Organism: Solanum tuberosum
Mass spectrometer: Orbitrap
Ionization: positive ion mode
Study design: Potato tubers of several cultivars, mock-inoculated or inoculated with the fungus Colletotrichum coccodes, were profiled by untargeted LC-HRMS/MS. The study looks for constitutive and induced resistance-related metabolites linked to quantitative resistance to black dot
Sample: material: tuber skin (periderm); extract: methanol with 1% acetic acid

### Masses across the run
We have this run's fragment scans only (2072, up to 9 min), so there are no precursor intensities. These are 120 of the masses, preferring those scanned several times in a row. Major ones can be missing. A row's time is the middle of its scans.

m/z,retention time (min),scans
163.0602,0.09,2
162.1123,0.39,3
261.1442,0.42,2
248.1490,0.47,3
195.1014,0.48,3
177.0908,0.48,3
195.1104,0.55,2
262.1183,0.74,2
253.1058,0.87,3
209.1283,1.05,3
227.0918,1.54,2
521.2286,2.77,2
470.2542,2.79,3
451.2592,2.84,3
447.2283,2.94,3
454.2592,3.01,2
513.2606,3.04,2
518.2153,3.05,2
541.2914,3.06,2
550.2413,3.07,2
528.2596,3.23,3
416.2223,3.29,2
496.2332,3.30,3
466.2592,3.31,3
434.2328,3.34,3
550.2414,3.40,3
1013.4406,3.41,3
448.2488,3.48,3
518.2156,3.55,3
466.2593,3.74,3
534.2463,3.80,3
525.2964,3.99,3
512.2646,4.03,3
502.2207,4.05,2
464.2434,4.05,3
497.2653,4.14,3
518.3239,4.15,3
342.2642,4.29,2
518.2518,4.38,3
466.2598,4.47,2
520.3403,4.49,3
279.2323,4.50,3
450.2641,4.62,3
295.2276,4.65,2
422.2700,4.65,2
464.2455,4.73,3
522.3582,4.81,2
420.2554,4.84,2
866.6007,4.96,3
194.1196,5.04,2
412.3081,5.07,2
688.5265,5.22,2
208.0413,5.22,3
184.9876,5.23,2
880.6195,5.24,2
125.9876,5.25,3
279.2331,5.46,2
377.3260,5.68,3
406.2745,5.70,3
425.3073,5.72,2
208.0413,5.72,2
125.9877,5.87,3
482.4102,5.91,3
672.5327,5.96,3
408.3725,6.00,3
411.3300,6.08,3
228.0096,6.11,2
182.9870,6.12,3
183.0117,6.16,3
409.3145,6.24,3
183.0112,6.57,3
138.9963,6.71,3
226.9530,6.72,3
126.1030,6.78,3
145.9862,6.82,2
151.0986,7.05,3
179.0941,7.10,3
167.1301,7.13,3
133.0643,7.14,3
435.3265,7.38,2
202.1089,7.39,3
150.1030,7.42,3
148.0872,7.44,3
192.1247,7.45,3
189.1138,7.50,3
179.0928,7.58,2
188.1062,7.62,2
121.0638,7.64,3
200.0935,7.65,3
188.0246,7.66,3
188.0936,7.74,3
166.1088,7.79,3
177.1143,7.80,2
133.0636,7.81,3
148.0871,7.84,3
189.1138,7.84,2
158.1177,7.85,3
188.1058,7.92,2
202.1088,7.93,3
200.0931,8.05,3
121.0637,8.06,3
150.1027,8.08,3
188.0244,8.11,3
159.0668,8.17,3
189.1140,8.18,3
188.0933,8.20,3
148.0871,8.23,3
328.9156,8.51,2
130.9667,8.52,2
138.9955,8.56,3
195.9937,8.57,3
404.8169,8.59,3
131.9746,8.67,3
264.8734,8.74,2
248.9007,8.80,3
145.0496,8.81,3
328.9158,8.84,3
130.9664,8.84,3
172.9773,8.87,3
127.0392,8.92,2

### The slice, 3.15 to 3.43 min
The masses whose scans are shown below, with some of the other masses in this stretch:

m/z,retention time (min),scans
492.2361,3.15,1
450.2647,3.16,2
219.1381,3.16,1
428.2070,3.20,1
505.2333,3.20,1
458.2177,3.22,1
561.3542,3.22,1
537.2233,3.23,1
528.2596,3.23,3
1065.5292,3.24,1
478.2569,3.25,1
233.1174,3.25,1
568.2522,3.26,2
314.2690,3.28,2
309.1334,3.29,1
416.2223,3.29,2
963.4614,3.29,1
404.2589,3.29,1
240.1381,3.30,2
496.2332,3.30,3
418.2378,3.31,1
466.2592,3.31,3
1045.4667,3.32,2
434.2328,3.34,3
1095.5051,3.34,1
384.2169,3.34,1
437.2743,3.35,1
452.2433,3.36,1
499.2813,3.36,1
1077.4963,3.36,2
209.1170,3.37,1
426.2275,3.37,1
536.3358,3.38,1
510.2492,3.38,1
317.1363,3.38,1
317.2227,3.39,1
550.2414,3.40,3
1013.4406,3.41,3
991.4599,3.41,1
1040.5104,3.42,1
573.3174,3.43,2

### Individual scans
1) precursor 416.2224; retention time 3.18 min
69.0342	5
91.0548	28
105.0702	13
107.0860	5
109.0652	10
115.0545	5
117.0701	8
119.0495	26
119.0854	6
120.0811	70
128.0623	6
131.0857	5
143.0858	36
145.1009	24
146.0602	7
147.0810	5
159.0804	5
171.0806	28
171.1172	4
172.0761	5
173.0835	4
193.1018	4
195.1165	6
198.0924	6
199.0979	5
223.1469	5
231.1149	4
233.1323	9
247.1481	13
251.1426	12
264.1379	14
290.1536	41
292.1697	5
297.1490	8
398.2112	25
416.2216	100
Ion formula C27H30NO3+; adduct and structure open. May be an in-source fragment.
Peak formulas, by exact mass: 69.0342: C4H5O+ | 91.0548: C7H7+ | 105.0702: C8H9+ | 107.0860: C8H11+ | 109.0652: C7H9O+ | 115.0545: C9H7+ | 117.0701: C9H9+ | 119.0495: C8H7O+ | 119.0854: C9H11+ | 120.0811: C8H10N+ | 131.0857: C10H11+ | 143.0858: C11H11+ | 145.1009: C11H13+ | 146.0602: C9H8NO+ | 147.0810: C10H11O+ | 159.0804: C11H11O+ | 171.0806: C12H11O+ | 171.1172: C13H15+ | 172.0761: C11H10NO+ | 193.1018: C15H13+ | 195.1165: C15H15+ | 198.0924: C13H12NO+ | 233.1323: C18H17+ | 247.1481: C19H19+ | 251.1426: C18H19O+ | 264.1379: C18H18NO+ | 290.1536: C20H20NO+ | 292.1697: C20H22NO+ | 297.1490: C19H21O3+ | 398.2112: C27H28NO2+ (loss of H2O) | 416.2216: C27H30NO3+ precursor

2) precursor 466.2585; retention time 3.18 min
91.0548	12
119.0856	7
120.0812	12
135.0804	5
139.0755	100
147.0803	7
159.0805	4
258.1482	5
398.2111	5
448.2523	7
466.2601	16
Ion formula C28H36NO5+; adduct and structure open.
Peak formulas, by exact mass: 91.0548: C7H7+ | 119.0856: C9H11+ | 120.0812: C8H10N+ | 135.0804: C9H11O+ | 139.0755: C8H11O2+ | 147.0803: C10H11O+ | 159.0805: C11H11O+ | 258.1482: C16H20NO2+ | 398.2111: C27H28NO2+ | 448.2523: C28H34NO4+ (loss of H2O) | 466.2601: C28H36NO5+ precursor

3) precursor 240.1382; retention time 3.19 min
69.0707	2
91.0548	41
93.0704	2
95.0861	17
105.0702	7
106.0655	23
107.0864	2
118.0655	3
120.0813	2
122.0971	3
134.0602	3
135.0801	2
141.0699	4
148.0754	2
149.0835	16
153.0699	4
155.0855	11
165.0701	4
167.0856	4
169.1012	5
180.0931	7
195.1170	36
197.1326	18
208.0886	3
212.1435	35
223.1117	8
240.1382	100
Best ion formula, uncertain: C16H18NO+.
Peak formulas, by exact mass: 69.0707: C5H9+ | 91.0548: C7H7+ | 93.0704: C7H9+ | 95.0861: C7H11+ | 105.0702: C8H9+ | 106.0655: C7H8N+ | 107.0864: C8H11+ | 118.0655: C8H8N+ | 120.0813: C8H10N+ | 122.0971: C8H12N+ | 134.0602: C8H8NO+ | 135.0801: C9H11O+ | 141.0699: C11H9+ (loss of C5H9NO) | 148.0754: C9H10NO+ (loss of C7H8) | 149.0835: C9H11NO+• | 153.0699: C12H9+ (loss of C4H9NO) | 155.0855: C12H11+ (loss of C4H7NO) | 165.0701: C13H9+ (loss of C3H9NO) | 167.0856: C13H11+ (loss of C3H7NO) | 169.1012: C13H13+ (loss of C3H5NO) | 180.0931: C14H12+• | 195.1170: C15H15+ (loss of CH3NO) | 197.1326: C15H17+ (loss of HNCO) | 212.1435: C15H18N+ (loss of CO) | 223.1117: C16H15O+ (loss of NH3) | 240.1382: C16H18NO+ precursor

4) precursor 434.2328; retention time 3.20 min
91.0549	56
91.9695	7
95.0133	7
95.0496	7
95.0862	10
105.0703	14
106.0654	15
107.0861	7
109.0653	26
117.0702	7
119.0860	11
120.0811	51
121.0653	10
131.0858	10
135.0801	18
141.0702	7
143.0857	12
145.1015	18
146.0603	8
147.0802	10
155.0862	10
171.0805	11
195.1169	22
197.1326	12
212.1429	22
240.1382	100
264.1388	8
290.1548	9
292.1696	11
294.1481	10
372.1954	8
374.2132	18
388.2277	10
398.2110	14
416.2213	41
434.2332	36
Ion formula C27H32NO4+; adduct and structure open. May be an in-source fragment.
Peak formulas, by exact mass: 91.0549: C7H7+ | 95.0133: C5H3O2+ | 95.0496: C6H7O+ | 95.0862: C7H11+ | 105.0703: C8H9+ | 106.0654: C7H8N+ | 107.0861: C8H11+ | 109.0653: C7H9O+ | 117.0702: C9H9+ | 119.0860: C9H11+ | 120.0811: C8H10N+ | 121.0653: C8H9O+ | 131.0858: C10H11+ | 135.0801: C9H11O+ | 141.0702: C11H9+ | 143.0857: C11H11+ | 145.1015: C11H13+ | 146.0603: C9H8NO+ | 147.0802: C10H11O+ | 155.0862: C12H11+ | 171.0805: C12H11O+ | 195.1169: C15H15+ | 197.1326: C15H17+ | 212.1429: C15H18N+ | 240.1382: C16H18NO+ | 264.1388: C18H18NO+ | 290.1548: C20H20NO+ | 292.1696: C20H22NO+ | 294.1481: C19H20NO2+ | 372.1954: C25H26NO2+ (loss of C2H6O2) | 374.2132: C25H28NO2+ (loss of C2H4O2) | 388.2277: C26H30NO2+ (loss of CH2O2) | 398.2110: C27H28NO2+ (loss of 2 H2O) | 416.2213: C27H30NO3+ (loss of H2O) | 434.2332: C27H32NO4+ precursor

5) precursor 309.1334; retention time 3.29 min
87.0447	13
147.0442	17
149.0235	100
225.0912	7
C16H21O6+; most likely C16H20O6 as [M+H]+. No structure assigned. Likely class: Benzene and substituted derivatives.
Peak formulas, by exact mass: 87.0447: C4H7O2+ | 147.0442: C9H7O2+ | 149.0235: C8H5O3+ | 225.0912: C15H13O2+

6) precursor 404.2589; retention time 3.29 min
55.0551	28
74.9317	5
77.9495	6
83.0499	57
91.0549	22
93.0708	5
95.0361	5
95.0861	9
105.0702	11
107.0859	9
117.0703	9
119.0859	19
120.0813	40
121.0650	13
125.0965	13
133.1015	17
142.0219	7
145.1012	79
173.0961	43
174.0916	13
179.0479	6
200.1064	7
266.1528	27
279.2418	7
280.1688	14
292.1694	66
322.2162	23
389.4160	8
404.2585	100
Ion formula C27H34NO2+; adduct and structure open.
Peak formulas, by exact mass: 55.0551: C4H7+ | 83.0499: C5H7O+ | 91.0549: C7H7+ | 93.0708: C7H9+ | 95.0861: C7H11+ | 105.0702: C8H9+ | 107.0859: C8H11+ | 117.0703: C9H9+ | 119.0859: C9H11+ | 120.0813: C8H10N+ | 121.0650: C8H9O+ | 125.0965: C8H13O+ | 133.1015: C10H13+ | 145.1012: C11H13+ | 173.0961: C12H13O+ | 174.0916: C11H12NO+ | 200.1064: C13H14NO+ | 266.1528: C18H20NO+ | 280.1688: C19H22NO+ | 292.1694: C20H22NO+ | 322.2162: C22H28NO+ (loss of C5H6O) | 404.2585: C27H34NO2+ precursor

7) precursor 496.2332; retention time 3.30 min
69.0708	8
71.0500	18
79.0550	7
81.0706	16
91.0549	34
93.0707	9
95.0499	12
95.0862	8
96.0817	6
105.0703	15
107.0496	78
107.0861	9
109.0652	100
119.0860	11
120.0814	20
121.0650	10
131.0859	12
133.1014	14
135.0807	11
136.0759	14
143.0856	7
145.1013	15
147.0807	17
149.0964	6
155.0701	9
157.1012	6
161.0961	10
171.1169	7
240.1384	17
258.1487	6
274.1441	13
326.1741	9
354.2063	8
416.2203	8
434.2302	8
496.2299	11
Ion formula C28H34NO7+; adduct and structure open.
Peak formulas, by exact mass: 69.0708: C5H9+ | 71.0500: C4H7O+ | 79.0550: C6H7+ | 81.0706: C6H9+ | 91.0549: C7H7+ | 93.0707: C7H9+ | 95.0499: C6H7O+ | 95.0862: C7H11+ | 96.0817: C6H10N+ | 105.0703: C8H9+ | 107.0496: C7H7O+ | 107.0861: C8H11+ | 109.0652: C7H9O+ | 119.0860: C9H11+ | 120.0814: C8H10N+ | 121.0650: C8H9O+ | 131.0859: C10H11+ | 133.1014: C10H13+ | 135.0807: C9H11O+ | 136.0759: C8H10NO+ | 143.0856: C11H11+ | 145.1013: C11H13+ | 147.0807: C10H11O+ | 149.0964: C10H13O+ | 155.0701: C8H11O3+ | 157.1012: C12H13+ | 161.0961: C11H13O+ | 171.1169: C13H15+ | 240.1384: C16H18NO+ | 258.1487: C16H20NO2+ | 274.1441: C16H20NO3+ | 326.1741: C20H24NO3+ | 354.2063: C22H28NO3+ | 496.2299: C28H34NO7+ precursor

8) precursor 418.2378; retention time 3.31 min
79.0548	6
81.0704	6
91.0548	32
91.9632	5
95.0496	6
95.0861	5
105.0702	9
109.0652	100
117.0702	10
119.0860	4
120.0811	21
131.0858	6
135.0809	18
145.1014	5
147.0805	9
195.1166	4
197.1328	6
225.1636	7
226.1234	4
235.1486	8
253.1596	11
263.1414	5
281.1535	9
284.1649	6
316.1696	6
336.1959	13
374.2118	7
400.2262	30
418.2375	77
Best ion formula, uncertain: C27H32NO3+.
Peak formulas, by exact mass: 79.0548: C6H7+ | 81.0704: C6H9+ | 91.0548: C7H7+ | 95.0496: C6H7O+ | 95.0861: C7H11+ | 105.0702: C8H9+ | 109.0652: C7H9O+ | 117.0702: C9H9+ | 119.0860: C9H11+ | 120.0811: C8H10N+ | 131.0858: C10H11+ | 135.0809: C9H11O+ | 145.1014: C11H13+ | 147.0805: C10H11O+ | 195.1166: C15H15+ | 197.1328: C15H17+ | 225.1636: C17H21+ | 226.1234: C15H16NO+ | 235.1486: C18H19+ | 253.1596: C18H21O+ | 281.1535: C19H21O2+ | 284.1649: C18H22NO2+ | 316.1696: C22H22NO+ | 336.1959: C22H26NO2+ (loss of C5H6O) | 374.2118: C25H28NO2+ (loss of C2H4O) | 400.2262: C27H30NO2+ (loss of H2O) | 418.2375: C27H32NO3+ precursor

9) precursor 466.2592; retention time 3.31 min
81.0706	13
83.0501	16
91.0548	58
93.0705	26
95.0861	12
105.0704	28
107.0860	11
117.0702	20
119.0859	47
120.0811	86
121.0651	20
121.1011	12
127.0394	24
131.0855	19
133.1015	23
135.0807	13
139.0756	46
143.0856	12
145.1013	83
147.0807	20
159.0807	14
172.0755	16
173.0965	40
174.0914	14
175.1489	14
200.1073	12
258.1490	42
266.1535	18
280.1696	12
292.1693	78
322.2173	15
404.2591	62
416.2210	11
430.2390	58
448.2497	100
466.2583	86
Ion formula C28H36NO5+; adduct and structure open.
Peak formulas, by exact mass: 81.0706: C6H9+ | 83.0501: C5H7O+ | 91.0548: C7H7+ | 93.0705: C7H9+ | 95.0861: C7H11+ | 105.0704: C8H9+ | 107.0860: C8H11+ | 117.0702: C9H9+ | 119.0859: C9H11+ | 120.0811: C8H10N+ | 121.0651: C8H9O+ | 121.1011: C9H13+ | 127.0394: C6H7O3+ | 131.0855: C10H11+ | 133.1015: C10H13+ | 135.0807: C9H11O+ | 139.0756: C8H11O2+ | 143.0856: C11H11+ | 145.1013: C11H13+ | 147.0807: C10H11O+ | 159.0807: C11H11O+ | 172.0755: C11H10NO+ | 173.0965: C12H13O+ | 174.0914: C11H12NO+ | 175.1489: C13H19+ | 200.1073: C13H14NO+ | 258.1490: C16H20NO2+ | 266.1535: C18H20NO+ | 280.1696: C19H22NO+ | 292.1693: C20H22NO+ | 322.2173: C22H28NO+ | 404.2591: C27H34NO2+ (loss of CH2O3) | 416.2210: C27H30NO3+ | 430.2390: C28H32NO3+ (loss of 2 H2O) | 448.2497: C28H34NO4+ (loss of H2O) | 466.2583: C28H36NO5+ precursor

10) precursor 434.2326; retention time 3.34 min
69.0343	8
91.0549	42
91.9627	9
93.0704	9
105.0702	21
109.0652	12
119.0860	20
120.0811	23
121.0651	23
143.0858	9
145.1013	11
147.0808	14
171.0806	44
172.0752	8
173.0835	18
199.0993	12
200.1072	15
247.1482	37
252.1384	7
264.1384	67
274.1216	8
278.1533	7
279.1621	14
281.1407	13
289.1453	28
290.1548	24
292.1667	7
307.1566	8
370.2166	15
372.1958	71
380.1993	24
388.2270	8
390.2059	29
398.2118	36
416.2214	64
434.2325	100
Ion formula C27H32NO4+; adduct and structure open.
Peak formulas, by exact mass: 69.0343: C4H5O+ | 91.0549: C7H7+ | 93.0704: C7H9+ | 105.0702: C8H9+ | 109.0652: C7H9O+ | 119.0860: C9H11+ | 120.0811: C8H10N+ | 121.0651: C8H9O+ | 143.0858: C11H11+ | 145.1013: C11H13+ | 147.0808: C10H11O+ | 171.0806: C12H11O+ | 172.0752: C11H10NO+ | 173.0835: C11H11NO+• | 199.0993: C13H13NO+• | 200.1072: C13H14NO+ | 247.1482: C19H19+ | 252.1384: C17H18NO+ | 264.1384: C18H18NO+ | 274.1216: C19H16NO+ | 278.1533: C19H20NO+ | 279.1621: C19H21NO+• | 281.1407: C18H19NO2+• | 289.1453: C17H21O4+ | 290.1548: C20H20NO+ | 292.1667: C17H24O4+• | 307.1566: C20H21NO2+• | 370.2166: C26H28NO+ (loss of CH2O2 + H2O) | 372.1958: C25H26NO2+ (loss of C2H6O2) | 388.2270: C26H30NO2+ (loss of CH2O2) | 390.2059: C25H28NO3+ (loss of C2H4O) | 398.2118: C27H28NO2+ (loss of 2 H2O) | 416.2214: C27H30NO3+ (loss of H2O) | 434.2325: C27H32NO4+ precursor

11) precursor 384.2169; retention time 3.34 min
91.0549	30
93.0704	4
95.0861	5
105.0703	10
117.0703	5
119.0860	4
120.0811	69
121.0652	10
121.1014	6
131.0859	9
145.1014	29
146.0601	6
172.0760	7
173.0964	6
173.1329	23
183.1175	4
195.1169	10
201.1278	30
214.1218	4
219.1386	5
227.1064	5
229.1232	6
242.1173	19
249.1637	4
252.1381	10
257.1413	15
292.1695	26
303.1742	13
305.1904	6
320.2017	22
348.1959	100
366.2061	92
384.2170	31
Ion formula C23H30NO4+; adduct and structure open.
Peak formulas, by exact mass: 91.0549: C7H7+ | 93.0704: C7H9+ | 95.0861: C7H11+ | 105.0703: C8H9+ | 117.0703: C9H9+ | 119.0860: C9H11+ | 120.0811: C8H10N+ | 121.0652: C8H9O+ | 121.1014: C9H13+ | 131.0859: C10H11+ | 145.1014: C11H13+ | 146.0601: C9H8NO+ | 172.0760: C11H10NO+ | 173.0964: C12H13O+ | 173.1329: C13H17+ | 183.1175: C14H15+ | 195.1169: C15H15+ | 201.1278: C14H17O+ | 214.1218: C14H16NO+ | 219.1386: C14H19O2+ | 227.1064: C15H15O2+ | 229.1232: C15H17O2+ | 242.1173: C15H16NO2+ | 249.1637: C19H21+ | 252.1381: C17H18NO+ | 257.1413: C16H19NO2+• | 292.1695: C20H22NO+ (loss of C3H8O3) | 303.1742: C22H23O+ | 305.1904: C22H25O+ (loss of CH5NO3) | 320.2017: C22H26NO+ (loss of CH2O2 + H2O) | 348.1959: C23H26NO2+ (loss of 2 H2O) | 366.2061: C23H28NO3+ (loss of H2O) | 384.2170: C23H30NO4+ precursor

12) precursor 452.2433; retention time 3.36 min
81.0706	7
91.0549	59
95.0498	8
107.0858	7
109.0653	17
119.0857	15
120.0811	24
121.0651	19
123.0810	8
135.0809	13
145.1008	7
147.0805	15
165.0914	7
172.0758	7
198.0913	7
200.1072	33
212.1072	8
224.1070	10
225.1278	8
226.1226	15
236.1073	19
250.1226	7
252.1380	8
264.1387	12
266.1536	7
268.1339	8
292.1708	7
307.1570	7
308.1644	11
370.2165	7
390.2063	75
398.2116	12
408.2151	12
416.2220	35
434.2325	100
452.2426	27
Ion formula C27H34NO5+; adduct and structure open.
Peak formulas, by exact mass: 81.0706: C6H9+ | 91.0549: C7H7+ | 95.0498: C6H7O+ | 107.0858: C8H11+ | 109.0653: C7H9O+ | 119.0857: C9H11+ | 120.0811: C8H10N+ | 121.0651: C8H9O+ | 123.0810: C8H11O+ | 135.0809: C9H11O+ | 145.1008: C11H13+ | 147.0805: C10H11O+ | 165.0914: C10H13O2+ | 172.0758: C11H10NO+ | 198.0913: C13H12NO+ | 200.1072: C13H14NO+ | 212.1072: C14H14NO+ | 224.1070: C15H14NO+ | 225.1278: C16H17O+ | 226.1226: C15H16NO+ | 236.1073: C16H14NO+ | 250.1226: C17H16NO+ | 252.1380: C17H18NO+ | 264.1387: C18H18NO+ | 266.1536: C18H20NO+ | 268.1339: C17H18NO2+ | 292.1708: C20H22NO+ | 308.1644: C20H22NO2+ | 370.2165: C26H28NO+ | 390.2063: C25H28NO3+ (loss of C2H6O2) | 398.2116: C27H28NO2+ (loss of 3 H2O) | 408.2151: C25H30NO4+ (loss of C2H4O) | 416.2220: C27H30NO3+ (loss of 2 H2O) | 434.2325: C27H32NO4+ (loss of H2O) | 452.2426: C27H34NO5+ precursor

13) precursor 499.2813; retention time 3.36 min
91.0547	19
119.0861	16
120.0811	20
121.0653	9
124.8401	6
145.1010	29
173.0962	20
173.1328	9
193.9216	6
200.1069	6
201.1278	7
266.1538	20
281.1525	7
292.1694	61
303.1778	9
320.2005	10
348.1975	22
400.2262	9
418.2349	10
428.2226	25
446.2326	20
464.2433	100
C28H39N2O6+; most likely C28H35NO6 as [M+NH4]+. No structure assigned.
Peak formulas, by exact mass: 91.0547: C7H7+ | 119.0861: C9H11+ | 120.0811: C8H10N+ | 121.0653: C8H9O+ | 145.1010: C11H13+ | 173.0962: C12H13O+ | 173.1328: C13H17+ | 200.1069: C13H14NO+ | 201.1278: C14H17O+ | 266.1538: C18H20NO+ | 292.1694: C20H22NO+ | 320.2005: C22H26NO+ | 348.1975: C23H26NO2+ | 400.2262: C27H30NO2+ | 418.2349: C24H34O6+• | 428.2226: C28H30NO3+ | 446.2326: C28H32NO4+ (loss of 2 H2O + NH3) | 464.2433: C28H34NO5+ (loss of H2O + NH3)

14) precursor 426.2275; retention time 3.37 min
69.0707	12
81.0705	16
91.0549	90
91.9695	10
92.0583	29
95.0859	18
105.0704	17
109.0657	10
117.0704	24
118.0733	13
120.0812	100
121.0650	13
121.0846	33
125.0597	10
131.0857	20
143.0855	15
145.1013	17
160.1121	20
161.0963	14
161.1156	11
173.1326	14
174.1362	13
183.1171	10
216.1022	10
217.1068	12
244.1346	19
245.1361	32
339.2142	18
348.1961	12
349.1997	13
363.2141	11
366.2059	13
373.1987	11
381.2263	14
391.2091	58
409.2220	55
Best ion formula, uncertain: C25H32NO5+. Likely class: Isoindoles and derivatives.
Peak formulas, by exact mass: 69.0707: C5H9+ | 81.0705: C6H9+ | 91.0549: C7H7+ | 95.0859: C7H11+ | 105.0704: C8H9+ | 109.0657: C7H9O+ | 117.0704: C9H9+ | 120.0812: C8H10N+ | 121.0650: C8H9O+ | 125.0597: C7H9O2+ | 131.0857: C10H11+ | 143.0855: C11H11+ | 145.1013: C11H13+ | 160.1121: C11H14N+ | 161.0963: C11H13O+ | 173.1326: C13H17+ | 183.1171: C14H15+ | 216.1022: C13H14NO2+ | 217.1068: C10H17O5+ | 244.1346: C15H18NO2+ | 348.1961: C23H26NO2+ (loss of C2H6O3) | 349.1997: C20H29O5+ (loss of C5H3N) | 366.2059: C23H28NO3+ (loss of C2H4O2)

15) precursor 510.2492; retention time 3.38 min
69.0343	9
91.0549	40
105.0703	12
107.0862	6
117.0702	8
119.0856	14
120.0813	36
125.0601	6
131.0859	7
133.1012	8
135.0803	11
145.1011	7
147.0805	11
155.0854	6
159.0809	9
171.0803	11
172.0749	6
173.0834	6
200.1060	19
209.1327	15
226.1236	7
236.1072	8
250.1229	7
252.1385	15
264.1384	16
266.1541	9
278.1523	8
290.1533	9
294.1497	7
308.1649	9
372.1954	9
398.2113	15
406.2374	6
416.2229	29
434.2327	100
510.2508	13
Ion formula C29H36NO7+; adduct and structure open.
Peak formulas, by exact mass: 69.0343: C4H5O+ | 91.0549: C7H7+ | 105.0703: C8H9+ | 107.0862: C8H11+ | 117.0702: C9H9+ | 119.0856: C9H11+ | 120.0813: C8H10N+ | 125.0601: C7H9O2+ | 131.0859: C10H11+ | 133.1012: C10H13+ | 135.0803: C9H11O+ | 145.1011: C11H13+ | 147.0805: C10H11O+ | 155.0854: C12H11+ | 159.0809: C11H11O+ | 171.0803: C12H11O+ | 172.0749: C11H10NO+ | 209.1327: C16H17+ | 226.1236: C15H16NO+ | 236.1072: C16H14NO+ | 250.1229: C17H16NO+ | 252.1385: C17H18NO+ | 264.1384: C18H18NO+ | 266.1541: C18H20NO+ | 290.1533: C20H20NO+ | 294.1497: C19H20NO2+ | 308.1649: C20H22NO2+ | 372.1954: C25H26NO2+ | 398.2113: C27H28NO2+ | 406.2374: C26H32NO3+ | 416.2229: C27H30NO3+ (loss of C2H6O4) | 434.2327: C27H32NO4+ (loss of C2H4O3) | 510.2508: C29H36NO7+ precursor

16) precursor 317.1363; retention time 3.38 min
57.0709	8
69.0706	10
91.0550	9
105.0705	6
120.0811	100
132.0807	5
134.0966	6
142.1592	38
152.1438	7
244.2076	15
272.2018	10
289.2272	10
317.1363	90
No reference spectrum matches. Formula candidates: C13H21N2O7+ 0.08. By mass alone: 152.1438 C10H18N+, 142.1592 C9H20N+, 134.0966 C9H12N+, 120.0811 C8H10N+, 105.0705 C8H9+, 91.0550 C7H7+, 69.0706 C5H9+, 57.0709 C4H9+.

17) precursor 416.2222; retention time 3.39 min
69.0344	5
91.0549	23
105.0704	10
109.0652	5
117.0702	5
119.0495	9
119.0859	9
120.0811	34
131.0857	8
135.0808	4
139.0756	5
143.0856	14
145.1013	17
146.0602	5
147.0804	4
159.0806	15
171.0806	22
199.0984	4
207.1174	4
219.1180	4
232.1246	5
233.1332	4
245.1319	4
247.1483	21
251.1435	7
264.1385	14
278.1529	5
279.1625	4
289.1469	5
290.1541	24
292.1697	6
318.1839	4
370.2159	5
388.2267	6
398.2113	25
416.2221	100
Ion formula C27H30NO3+; adduct and structure open.
Peak formulas, by exact mass: 69.0344: C4H5O+ | 91.0549: C7H7+ | 105.0704: C8H9+ | 109.0652: C7H9O+ | 117.0702: C9H9+ | 119.0495: C8H7O+ | 119.0859: C9H11+ | 120.0811: C8H10N+ | 131.0857: C10H11+ | 135.0808: C9H11O+ | 139.0756: C8H11O2+ | 143.0856: C11H11+ | 145.1013: C11H13+ | 146.0602: C9H8NO+ | 147.0804: C10H11O+ | 159.0806: C11H11O+ | 171.0806: C12H11O+ | 199.0984: C13H13NO+• | 207.1174: C16H15+ | 219.1180: C17H15+ | 232.1246: C18H16+• | 233.1332: C18H17+ | 245.1319: C19H17+ | 247.1483: C19H19+ | 251.1435: C18H19O+ | 264.1385: C18H18NO+ | 278.1529: C19H20NO+ | 279.1625: C19H21NO+• | 289.1469: C20H19NO+• | 290.1541: C20H20NO+ | 292.1697: C20H22NO+ | 318.1839: C22H24NO+ (loss of C5H6O2) | 370.2159: C26H28NO+ (loss of CH2O2) | 388.2267: C26H30NO2+ (loss of CO) | 398.2113: C27H28NO2+ (loss of H2O) | 416.2221: C27H30NO3+ precursor

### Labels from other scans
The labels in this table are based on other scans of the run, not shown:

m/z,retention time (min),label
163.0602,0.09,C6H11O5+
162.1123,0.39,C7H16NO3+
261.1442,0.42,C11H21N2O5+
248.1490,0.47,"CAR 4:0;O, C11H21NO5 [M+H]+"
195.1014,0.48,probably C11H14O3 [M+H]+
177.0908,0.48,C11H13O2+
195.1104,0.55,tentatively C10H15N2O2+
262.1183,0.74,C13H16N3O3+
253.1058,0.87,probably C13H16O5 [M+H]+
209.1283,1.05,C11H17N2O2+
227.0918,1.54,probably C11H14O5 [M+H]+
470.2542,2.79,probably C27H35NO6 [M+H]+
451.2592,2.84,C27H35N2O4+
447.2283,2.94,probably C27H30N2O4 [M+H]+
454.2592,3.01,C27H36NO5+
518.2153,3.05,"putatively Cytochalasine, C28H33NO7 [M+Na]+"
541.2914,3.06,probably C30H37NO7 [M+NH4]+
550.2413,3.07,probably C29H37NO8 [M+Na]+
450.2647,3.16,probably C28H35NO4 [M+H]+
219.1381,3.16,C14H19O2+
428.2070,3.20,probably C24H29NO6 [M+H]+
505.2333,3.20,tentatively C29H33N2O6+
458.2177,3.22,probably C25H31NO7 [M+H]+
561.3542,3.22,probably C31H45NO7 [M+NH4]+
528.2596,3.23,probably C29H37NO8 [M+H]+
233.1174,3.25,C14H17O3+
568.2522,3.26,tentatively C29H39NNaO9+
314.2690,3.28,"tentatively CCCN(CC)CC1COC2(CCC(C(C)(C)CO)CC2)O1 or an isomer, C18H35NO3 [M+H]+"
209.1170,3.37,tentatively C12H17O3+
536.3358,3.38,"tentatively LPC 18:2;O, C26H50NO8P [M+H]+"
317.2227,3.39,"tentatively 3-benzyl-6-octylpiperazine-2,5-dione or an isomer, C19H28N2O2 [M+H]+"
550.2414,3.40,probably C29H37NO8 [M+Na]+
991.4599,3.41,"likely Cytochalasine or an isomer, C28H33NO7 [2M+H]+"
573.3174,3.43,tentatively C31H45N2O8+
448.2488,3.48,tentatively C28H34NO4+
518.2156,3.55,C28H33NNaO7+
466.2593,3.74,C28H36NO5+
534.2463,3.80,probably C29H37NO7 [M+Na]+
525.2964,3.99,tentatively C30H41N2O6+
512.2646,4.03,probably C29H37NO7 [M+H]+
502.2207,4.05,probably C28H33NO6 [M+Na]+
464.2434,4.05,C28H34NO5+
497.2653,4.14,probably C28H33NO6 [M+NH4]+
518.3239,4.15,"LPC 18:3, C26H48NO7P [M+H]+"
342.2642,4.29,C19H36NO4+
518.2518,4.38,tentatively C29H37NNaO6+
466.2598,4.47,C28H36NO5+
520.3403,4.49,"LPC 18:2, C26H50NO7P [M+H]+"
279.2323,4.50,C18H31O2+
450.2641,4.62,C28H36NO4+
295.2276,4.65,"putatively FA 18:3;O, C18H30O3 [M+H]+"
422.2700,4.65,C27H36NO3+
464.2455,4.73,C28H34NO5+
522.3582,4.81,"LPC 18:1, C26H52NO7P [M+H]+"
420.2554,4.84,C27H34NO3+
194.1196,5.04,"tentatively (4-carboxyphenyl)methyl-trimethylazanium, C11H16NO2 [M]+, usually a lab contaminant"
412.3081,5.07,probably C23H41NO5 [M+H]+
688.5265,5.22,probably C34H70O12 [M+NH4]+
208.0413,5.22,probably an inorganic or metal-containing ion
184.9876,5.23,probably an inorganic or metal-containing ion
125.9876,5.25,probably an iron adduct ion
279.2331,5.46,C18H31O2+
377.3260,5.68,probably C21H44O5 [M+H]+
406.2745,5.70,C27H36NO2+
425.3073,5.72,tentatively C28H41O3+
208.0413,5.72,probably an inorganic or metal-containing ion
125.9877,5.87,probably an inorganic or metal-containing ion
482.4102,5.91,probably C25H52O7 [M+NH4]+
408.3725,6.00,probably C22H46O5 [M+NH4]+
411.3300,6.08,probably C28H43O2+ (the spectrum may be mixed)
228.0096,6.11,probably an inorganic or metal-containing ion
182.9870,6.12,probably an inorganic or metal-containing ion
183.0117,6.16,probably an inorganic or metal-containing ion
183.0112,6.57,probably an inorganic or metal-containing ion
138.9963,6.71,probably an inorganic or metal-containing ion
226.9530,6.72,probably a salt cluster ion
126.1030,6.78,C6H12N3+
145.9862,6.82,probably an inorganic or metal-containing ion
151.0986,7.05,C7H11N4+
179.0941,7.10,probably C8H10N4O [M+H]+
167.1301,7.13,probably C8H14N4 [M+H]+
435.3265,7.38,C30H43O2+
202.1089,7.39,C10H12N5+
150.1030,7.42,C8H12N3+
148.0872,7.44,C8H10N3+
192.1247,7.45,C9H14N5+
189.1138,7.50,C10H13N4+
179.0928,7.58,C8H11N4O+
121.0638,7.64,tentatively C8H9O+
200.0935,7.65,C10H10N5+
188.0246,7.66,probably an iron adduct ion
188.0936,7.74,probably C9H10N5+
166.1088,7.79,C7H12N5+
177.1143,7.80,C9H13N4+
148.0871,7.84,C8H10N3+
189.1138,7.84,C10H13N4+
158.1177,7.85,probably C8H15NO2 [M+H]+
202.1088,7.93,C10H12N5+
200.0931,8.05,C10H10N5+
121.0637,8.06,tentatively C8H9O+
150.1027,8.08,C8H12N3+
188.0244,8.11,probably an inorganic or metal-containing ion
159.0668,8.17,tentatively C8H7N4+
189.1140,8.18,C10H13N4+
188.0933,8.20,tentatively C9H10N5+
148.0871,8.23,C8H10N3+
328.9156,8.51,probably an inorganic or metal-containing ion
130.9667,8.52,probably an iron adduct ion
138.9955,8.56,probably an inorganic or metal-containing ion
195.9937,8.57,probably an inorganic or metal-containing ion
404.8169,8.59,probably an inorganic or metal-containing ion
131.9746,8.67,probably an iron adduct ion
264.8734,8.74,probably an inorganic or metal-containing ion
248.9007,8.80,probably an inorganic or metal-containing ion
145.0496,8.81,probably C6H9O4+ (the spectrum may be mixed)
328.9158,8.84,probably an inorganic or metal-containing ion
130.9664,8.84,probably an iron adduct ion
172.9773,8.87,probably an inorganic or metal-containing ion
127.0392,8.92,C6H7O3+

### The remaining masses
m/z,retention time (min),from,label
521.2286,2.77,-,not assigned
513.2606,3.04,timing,probably [M+NH4]+ of the molecule that gives 518.2153 (putatively Cytochalasine)
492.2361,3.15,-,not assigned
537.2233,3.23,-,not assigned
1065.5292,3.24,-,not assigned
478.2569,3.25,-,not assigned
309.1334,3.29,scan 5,probably C16H20O6 [M+H]+
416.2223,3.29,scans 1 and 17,C27H30NO3+
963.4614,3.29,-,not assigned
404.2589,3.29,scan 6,C27H34NO2+
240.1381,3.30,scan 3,tentatively C16H18NO+
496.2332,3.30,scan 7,C28H34NO7+
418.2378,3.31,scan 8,tentatively C27H32NO3+
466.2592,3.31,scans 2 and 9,C28H36NO5+
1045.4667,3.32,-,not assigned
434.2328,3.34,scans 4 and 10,C27H32NO4+
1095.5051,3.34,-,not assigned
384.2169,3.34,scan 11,C23H30NO4+
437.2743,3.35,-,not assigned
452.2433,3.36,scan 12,C27H34NO5+
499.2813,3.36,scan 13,probably C28H35NO6 [M+NH4]+
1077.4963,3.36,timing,probably [2M+Na]+ of the molecule that gives 550.2414 (C29H37NO8)
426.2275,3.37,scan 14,tentatively C25H32NO5+
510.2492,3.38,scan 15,C29H36NO7+
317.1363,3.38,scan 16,not assigned
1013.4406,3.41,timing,probably [2M+Na]+ of the molecule that gives 991.4599 (likely Cytochalasine or an isomer)
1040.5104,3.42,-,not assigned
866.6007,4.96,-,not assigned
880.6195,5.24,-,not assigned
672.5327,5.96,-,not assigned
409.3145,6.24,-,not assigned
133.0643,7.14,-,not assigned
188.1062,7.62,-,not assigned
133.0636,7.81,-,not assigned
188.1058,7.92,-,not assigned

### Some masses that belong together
- At 3.05 min, 2 masses probably come from one molecule, putatively Cytochalasine (C28H33NO7): 518.2153 [M+Na]+ and 513.2606 [M+NH4]+.
- At 3.40 min, 2 masses probably come from one molecule, C29H37NO8: 550.2414 [M+Na]+ and 1077.4963 [2M+Na]+.
- At 3.41 min, 2 masses probably come from one molecule, likely Cytochalasine or an isomer (C28H33NO7): 991.4599 [2M+H]+ and 1013.4406 [2M+Na]+.